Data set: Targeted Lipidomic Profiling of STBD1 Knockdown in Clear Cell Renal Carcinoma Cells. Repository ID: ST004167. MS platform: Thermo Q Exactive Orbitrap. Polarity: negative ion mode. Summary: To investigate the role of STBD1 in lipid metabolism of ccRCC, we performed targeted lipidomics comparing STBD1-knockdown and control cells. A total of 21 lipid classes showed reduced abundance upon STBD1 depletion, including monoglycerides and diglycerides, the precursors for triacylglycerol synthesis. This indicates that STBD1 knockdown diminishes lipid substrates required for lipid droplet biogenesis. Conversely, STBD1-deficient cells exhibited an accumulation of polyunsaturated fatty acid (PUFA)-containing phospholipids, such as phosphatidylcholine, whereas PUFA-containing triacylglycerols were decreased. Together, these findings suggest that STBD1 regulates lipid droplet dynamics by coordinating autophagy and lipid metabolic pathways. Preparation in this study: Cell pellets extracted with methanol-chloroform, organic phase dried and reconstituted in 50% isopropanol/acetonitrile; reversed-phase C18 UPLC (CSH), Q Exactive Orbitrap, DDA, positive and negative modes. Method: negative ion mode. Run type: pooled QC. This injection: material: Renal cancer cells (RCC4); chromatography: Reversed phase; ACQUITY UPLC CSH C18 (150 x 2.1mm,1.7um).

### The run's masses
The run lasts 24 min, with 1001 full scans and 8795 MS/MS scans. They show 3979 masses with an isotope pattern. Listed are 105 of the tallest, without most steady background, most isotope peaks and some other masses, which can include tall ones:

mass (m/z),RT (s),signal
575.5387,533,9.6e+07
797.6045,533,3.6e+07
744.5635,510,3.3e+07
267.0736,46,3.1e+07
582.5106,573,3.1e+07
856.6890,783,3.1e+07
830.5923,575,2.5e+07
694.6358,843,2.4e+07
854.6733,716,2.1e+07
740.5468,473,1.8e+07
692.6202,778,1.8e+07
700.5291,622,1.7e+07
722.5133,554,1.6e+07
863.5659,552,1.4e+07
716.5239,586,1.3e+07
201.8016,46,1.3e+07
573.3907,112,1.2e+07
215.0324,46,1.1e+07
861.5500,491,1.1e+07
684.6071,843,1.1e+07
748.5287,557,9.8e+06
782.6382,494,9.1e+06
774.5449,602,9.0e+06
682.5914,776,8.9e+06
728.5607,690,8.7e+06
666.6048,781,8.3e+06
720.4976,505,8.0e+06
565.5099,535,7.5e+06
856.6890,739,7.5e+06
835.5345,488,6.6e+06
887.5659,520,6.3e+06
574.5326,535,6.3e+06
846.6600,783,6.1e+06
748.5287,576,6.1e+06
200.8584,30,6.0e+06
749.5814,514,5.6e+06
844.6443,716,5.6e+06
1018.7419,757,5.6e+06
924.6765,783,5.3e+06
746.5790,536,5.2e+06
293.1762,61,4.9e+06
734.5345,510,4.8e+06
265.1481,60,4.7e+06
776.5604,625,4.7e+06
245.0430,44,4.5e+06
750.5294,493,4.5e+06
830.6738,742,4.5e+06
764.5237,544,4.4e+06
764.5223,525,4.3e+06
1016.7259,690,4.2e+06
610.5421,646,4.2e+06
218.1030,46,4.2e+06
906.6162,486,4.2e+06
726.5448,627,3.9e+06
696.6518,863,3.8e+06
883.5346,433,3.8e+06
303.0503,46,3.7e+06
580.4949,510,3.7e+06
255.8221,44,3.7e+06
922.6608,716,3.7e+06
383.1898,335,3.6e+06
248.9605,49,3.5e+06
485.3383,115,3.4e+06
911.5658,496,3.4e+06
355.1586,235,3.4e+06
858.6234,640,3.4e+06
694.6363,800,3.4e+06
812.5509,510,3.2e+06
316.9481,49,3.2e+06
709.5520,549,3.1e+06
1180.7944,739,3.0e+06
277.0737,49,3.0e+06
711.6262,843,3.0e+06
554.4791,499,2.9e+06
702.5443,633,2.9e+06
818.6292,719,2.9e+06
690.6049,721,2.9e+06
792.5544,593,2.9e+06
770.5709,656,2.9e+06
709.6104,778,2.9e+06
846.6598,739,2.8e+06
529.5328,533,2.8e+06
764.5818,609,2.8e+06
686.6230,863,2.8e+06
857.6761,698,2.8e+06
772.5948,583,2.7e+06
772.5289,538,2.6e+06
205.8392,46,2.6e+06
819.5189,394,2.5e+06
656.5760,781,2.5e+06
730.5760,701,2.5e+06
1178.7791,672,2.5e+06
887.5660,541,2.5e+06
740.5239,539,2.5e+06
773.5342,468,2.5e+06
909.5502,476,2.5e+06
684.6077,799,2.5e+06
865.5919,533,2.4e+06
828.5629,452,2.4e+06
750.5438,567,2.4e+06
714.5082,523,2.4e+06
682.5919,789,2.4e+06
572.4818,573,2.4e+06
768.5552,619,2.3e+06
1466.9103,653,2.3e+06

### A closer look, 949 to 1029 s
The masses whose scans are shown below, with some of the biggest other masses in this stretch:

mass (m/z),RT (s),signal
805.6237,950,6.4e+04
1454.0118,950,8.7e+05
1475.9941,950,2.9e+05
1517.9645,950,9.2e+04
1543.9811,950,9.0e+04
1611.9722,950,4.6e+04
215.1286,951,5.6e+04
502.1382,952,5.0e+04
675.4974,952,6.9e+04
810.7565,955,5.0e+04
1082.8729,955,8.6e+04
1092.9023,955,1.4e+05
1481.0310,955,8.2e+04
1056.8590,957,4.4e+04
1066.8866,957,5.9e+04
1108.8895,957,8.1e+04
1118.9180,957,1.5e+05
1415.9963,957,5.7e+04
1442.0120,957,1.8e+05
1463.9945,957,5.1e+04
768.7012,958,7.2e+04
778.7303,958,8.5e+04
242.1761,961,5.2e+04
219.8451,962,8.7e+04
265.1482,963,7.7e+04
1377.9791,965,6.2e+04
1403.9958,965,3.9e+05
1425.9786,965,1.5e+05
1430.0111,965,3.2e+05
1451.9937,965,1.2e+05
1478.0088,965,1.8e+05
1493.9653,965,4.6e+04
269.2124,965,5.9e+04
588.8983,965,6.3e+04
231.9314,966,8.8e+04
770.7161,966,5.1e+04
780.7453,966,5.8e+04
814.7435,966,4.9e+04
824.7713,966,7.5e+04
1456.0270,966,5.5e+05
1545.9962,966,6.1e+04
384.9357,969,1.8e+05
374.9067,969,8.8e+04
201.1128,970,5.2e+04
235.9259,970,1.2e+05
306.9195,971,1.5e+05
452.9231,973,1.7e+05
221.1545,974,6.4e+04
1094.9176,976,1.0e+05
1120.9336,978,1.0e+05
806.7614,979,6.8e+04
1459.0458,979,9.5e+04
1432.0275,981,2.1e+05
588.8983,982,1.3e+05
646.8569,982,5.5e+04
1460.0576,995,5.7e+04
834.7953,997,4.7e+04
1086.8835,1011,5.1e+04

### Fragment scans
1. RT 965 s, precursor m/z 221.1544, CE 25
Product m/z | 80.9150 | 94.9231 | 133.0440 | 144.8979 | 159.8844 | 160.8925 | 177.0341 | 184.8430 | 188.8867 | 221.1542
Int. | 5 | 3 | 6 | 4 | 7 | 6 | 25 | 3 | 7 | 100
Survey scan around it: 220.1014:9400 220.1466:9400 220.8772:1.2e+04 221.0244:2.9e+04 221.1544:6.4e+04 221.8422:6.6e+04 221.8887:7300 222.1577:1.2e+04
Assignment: The ion is C14H21O2-. Possibly formed in the source.

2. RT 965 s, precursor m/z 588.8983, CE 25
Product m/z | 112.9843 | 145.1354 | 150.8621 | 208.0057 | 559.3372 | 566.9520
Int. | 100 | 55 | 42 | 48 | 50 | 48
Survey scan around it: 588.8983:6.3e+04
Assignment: Likely inorganic or metal-containing ion. This scan alone may not settle the call.

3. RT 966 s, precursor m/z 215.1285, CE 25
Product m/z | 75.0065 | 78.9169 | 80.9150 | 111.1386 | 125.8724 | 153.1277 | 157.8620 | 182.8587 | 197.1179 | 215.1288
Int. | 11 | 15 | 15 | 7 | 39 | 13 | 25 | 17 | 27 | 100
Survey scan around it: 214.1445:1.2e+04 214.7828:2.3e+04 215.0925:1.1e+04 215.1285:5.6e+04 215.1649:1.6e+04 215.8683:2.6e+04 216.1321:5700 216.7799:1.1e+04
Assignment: Ion formula probably C11H19O4-. This scan alone may not settle the call.

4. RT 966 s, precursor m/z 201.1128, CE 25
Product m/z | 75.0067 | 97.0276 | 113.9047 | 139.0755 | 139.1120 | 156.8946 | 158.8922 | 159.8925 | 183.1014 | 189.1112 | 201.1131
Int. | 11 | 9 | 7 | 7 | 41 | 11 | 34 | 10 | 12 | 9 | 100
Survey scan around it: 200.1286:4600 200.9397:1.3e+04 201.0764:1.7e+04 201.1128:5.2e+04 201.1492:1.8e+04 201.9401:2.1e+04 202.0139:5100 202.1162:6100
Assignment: Ion formula probably C10H17O4-. This scan alone may not settle the call. The spectrum may be mixed.

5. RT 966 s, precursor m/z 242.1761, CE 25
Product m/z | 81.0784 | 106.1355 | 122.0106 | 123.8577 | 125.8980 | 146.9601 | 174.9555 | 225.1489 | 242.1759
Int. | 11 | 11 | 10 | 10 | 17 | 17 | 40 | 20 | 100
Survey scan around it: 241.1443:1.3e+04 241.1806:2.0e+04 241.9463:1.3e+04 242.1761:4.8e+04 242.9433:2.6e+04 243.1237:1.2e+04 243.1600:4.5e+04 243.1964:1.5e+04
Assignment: Ion formula probably C13H24NO3-. This spectrum alone may not be enough to confirm it.

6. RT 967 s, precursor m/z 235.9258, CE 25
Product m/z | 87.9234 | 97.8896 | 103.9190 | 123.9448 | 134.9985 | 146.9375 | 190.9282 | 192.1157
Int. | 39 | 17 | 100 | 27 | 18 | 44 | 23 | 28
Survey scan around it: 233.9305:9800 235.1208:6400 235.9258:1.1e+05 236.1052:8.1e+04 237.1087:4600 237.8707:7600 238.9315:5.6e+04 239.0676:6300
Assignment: Likely inorganic or metal-containing ion.

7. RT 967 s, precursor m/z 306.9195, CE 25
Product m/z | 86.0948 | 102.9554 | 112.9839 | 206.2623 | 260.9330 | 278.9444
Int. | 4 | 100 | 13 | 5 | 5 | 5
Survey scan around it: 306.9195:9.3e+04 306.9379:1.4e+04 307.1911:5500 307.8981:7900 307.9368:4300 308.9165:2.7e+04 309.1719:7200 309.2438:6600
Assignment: Likely inorganic or metal-containing ion.

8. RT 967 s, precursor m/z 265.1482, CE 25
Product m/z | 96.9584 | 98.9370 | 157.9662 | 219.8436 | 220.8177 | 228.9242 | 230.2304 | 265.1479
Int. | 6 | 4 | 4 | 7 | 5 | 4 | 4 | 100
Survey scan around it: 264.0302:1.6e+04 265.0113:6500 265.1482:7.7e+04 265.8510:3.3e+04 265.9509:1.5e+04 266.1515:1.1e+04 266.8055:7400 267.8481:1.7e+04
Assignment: Likely inorganic or metal-containing ion. This scan alone may not settle the call.

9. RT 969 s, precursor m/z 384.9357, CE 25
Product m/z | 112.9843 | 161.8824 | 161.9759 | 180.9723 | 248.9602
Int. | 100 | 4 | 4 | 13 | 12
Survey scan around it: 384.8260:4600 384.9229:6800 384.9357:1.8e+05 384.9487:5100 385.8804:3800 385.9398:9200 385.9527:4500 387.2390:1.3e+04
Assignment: Likely salt cluster ion: C6O6F9Na2-.

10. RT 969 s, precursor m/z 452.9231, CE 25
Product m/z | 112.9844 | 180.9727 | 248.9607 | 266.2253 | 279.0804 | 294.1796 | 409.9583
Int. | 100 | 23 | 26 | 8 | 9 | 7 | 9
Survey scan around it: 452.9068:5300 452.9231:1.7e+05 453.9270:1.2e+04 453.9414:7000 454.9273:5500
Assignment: Likely inorganic or metal-containing ion.

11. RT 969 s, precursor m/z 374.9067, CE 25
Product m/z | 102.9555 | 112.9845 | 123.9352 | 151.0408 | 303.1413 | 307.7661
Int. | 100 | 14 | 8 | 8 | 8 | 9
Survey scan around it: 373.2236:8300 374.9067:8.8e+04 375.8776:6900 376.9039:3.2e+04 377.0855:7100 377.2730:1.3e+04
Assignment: Likely salt cluster ion: C5H5O10ClNa5-.

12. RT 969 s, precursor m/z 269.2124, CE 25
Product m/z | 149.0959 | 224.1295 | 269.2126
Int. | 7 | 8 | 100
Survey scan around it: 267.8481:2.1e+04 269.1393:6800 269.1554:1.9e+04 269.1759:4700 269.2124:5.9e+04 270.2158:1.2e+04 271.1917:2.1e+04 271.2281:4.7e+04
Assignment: The ion is C16H29O3-. This scan alone may not settle the call.

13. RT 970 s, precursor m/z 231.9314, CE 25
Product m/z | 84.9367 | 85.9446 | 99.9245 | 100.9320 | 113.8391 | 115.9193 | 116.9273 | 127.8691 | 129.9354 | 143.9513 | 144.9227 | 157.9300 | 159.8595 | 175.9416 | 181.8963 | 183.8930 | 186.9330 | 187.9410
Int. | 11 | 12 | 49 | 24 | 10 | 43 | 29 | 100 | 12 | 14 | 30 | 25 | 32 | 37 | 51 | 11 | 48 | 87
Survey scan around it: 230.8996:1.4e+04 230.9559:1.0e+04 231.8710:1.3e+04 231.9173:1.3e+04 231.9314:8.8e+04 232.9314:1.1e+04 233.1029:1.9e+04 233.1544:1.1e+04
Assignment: Likely inorganic or metal-containing ion.

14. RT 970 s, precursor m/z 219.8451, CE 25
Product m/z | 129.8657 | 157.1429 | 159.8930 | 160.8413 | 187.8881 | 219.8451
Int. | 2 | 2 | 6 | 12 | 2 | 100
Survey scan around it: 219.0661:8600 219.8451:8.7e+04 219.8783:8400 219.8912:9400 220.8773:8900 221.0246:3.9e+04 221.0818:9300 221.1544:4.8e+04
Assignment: Likely inorganic or metal-containing ion.

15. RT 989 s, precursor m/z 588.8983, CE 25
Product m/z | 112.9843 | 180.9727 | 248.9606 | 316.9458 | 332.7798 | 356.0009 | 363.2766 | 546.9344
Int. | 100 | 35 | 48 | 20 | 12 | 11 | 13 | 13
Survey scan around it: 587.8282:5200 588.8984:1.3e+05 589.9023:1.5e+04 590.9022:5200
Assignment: Likely inorganic or metal-containing ion.

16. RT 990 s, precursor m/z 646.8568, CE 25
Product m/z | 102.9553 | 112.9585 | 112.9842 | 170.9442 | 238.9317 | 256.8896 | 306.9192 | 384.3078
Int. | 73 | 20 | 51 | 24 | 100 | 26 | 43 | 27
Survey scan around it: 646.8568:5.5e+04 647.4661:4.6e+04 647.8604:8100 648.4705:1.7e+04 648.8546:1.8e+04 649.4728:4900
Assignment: Likely inorganic or metal-containing ion.

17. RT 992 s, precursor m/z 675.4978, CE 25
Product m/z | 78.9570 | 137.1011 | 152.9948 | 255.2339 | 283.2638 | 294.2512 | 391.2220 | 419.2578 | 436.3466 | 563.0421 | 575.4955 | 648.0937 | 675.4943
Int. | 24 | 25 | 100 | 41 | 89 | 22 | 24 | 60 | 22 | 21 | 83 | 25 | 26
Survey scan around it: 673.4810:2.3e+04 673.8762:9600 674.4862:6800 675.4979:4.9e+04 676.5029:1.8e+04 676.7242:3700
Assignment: PA 16:0_18:0, C37H73O8P, [M-H]-; phosphatidic acid by its class-specific fragments.
Fragment ions: 675.4943 C37H72O8P- precursor; 419.2578 C21H40O6P-; 283.2638 C18H35O2-; 255.2339 C16H31O2-

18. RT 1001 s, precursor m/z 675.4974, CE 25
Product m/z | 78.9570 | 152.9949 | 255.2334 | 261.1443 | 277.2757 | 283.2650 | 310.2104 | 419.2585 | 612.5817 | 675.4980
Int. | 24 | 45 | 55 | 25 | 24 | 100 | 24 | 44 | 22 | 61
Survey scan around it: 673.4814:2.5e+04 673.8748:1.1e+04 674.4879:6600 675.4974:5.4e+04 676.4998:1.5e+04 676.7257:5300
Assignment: Lipid: PA 16:0_18:0 (C37H73O8P, [M-H]-). Branching and the place of the chain on the backbone are not determined.
Fragment ions: 675.4980 C37H72O8P- precursor; 283.2650 C18H35O2-; 255.2334 C16H31O2-; 152.9949 C3H6O5P-

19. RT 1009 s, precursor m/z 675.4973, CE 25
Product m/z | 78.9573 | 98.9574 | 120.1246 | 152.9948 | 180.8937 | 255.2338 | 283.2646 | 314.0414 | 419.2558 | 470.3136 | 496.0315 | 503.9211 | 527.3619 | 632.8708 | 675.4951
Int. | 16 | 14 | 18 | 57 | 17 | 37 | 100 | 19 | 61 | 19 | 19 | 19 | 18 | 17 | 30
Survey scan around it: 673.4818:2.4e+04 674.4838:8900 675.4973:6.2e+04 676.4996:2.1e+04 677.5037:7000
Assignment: The fragments point to phosphatidic acid: PA 16:0_18:0, C37H73O8P, [M-H]-.
Fragment ions: 675.4951 C37H72O8P- precursor; 419.2558 C21H40O6P-; 283.2646 C18H35O2-; 255.2338 C16H31O2-

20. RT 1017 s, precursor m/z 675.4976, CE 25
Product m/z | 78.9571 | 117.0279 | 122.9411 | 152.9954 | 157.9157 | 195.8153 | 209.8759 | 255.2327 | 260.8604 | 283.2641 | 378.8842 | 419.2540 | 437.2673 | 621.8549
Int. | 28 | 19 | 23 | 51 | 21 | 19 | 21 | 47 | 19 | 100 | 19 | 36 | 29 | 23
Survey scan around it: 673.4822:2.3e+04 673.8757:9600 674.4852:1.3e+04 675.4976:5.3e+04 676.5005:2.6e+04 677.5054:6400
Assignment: Fragments are those of a phosphatidic acid. Mass fits PA 16:0_18:0, C37H73O8P, as [M-H]-. The spectrum gives chain length, not branching or attachment site.
Fragment ions: 437.2673 C21H42O7P-; 283.2641 C18H35O2-; 255.2327 C16H31O2-; 152.9954 C3H6O5P-

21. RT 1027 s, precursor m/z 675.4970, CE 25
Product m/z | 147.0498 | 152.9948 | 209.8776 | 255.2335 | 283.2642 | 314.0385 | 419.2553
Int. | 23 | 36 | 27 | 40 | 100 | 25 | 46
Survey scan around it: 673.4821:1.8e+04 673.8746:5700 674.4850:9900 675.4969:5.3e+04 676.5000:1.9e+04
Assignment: [M-H]- of PA 16:0_18:0, C37H73O8P (rule-based lipid annotation). The spectrum gives chain length, not branching or attachment site.
Fragment ions: 283.2642 C18H35O2-; 255.2335 C16H31O2-

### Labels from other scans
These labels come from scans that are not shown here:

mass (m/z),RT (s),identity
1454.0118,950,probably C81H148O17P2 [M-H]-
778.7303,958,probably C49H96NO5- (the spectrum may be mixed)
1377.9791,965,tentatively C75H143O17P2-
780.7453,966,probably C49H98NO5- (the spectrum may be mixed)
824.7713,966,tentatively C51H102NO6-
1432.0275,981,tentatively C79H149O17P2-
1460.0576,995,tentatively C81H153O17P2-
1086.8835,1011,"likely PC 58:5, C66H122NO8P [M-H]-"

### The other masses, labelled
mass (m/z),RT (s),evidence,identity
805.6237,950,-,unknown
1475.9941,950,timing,probably [M+Na-2H]- of the molecule that gives 1454.0118 (C81H148O17P2)
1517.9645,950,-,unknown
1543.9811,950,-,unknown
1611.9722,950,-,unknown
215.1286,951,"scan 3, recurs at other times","tentatively C11H19O4- (perhaps background, or a peak's tail)"
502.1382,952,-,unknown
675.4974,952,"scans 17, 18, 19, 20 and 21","PA 16:0_18:0, C37H73O8P [M-H]-"
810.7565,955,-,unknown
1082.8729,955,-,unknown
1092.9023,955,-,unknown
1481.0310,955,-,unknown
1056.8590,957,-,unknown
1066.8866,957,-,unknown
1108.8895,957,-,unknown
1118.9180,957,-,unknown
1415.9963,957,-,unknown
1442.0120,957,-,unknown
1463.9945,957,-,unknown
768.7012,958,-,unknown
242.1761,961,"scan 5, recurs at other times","tentatively C13H24NO3- (perhaps background, or a peak's tail)"
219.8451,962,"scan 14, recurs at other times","probably an inorganic or metal-containing ion (perhaps background, or a peak's tail)"
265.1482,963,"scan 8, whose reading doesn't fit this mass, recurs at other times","unknown (perhaps background, or a peak's tail)"
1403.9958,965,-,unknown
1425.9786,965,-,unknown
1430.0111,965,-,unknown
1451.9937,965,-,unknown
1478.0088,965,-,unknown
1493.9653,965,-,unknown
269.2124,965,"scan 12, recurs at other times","probably C16H29O3- (perhaps background, or a peak's tail)"
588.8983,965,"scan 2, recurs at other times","probably an inorganic or metal-containing ion (perhaps background, or a peak's tail)"
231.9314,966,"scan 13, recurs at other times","probably an inorganic or metal-containing ion (perhaps background, or a peak's tail)"
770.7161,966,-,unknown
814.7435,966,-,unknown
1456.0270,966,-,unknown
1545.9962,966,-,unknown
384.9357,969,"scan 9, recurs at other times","probably a salt cluster ion (perhaps background, or a peak's tail)"
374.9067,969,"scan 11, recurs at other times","probably a salt cluster ion (perhaps background, or a peak's tail)"
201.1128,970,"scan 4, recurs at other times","tentatively C10H17O4- (the spectrum may be mixed) (perhaps background, or a peak's tail)"
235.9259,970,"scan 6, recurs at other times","probably an inorganic or metal-containing ion (perhaps background, or a peak's tail)"
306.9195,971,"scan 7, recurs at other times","probably an inorganic or metal-containing ion (perhaps background, or a peak's tail)"
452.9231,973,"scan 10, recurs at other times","probably an inorganic or metal-containing ion (perhaps background, or a peak's tail)"
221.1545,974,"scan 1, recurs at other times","probably C14H21O2- (perhaps background, or a peak's tail)"
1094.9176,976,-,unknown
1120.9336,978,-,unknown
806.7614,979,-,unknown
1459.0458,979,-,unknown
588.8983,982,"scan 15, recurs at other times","probably an inorganic or metal-containing ion (perhaps background, or a peak's tail)"
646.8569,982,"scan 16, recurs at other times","probably an inorganic or metal-containing ion (perhaps background, or a peak's tail)"
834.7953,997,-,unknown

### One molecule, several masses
- At 950 s, 2 masses probably come from one molecule, C81H148O17P2: 1454.0118 [M-H]- and 1475.9941 [M+Na-2H]-.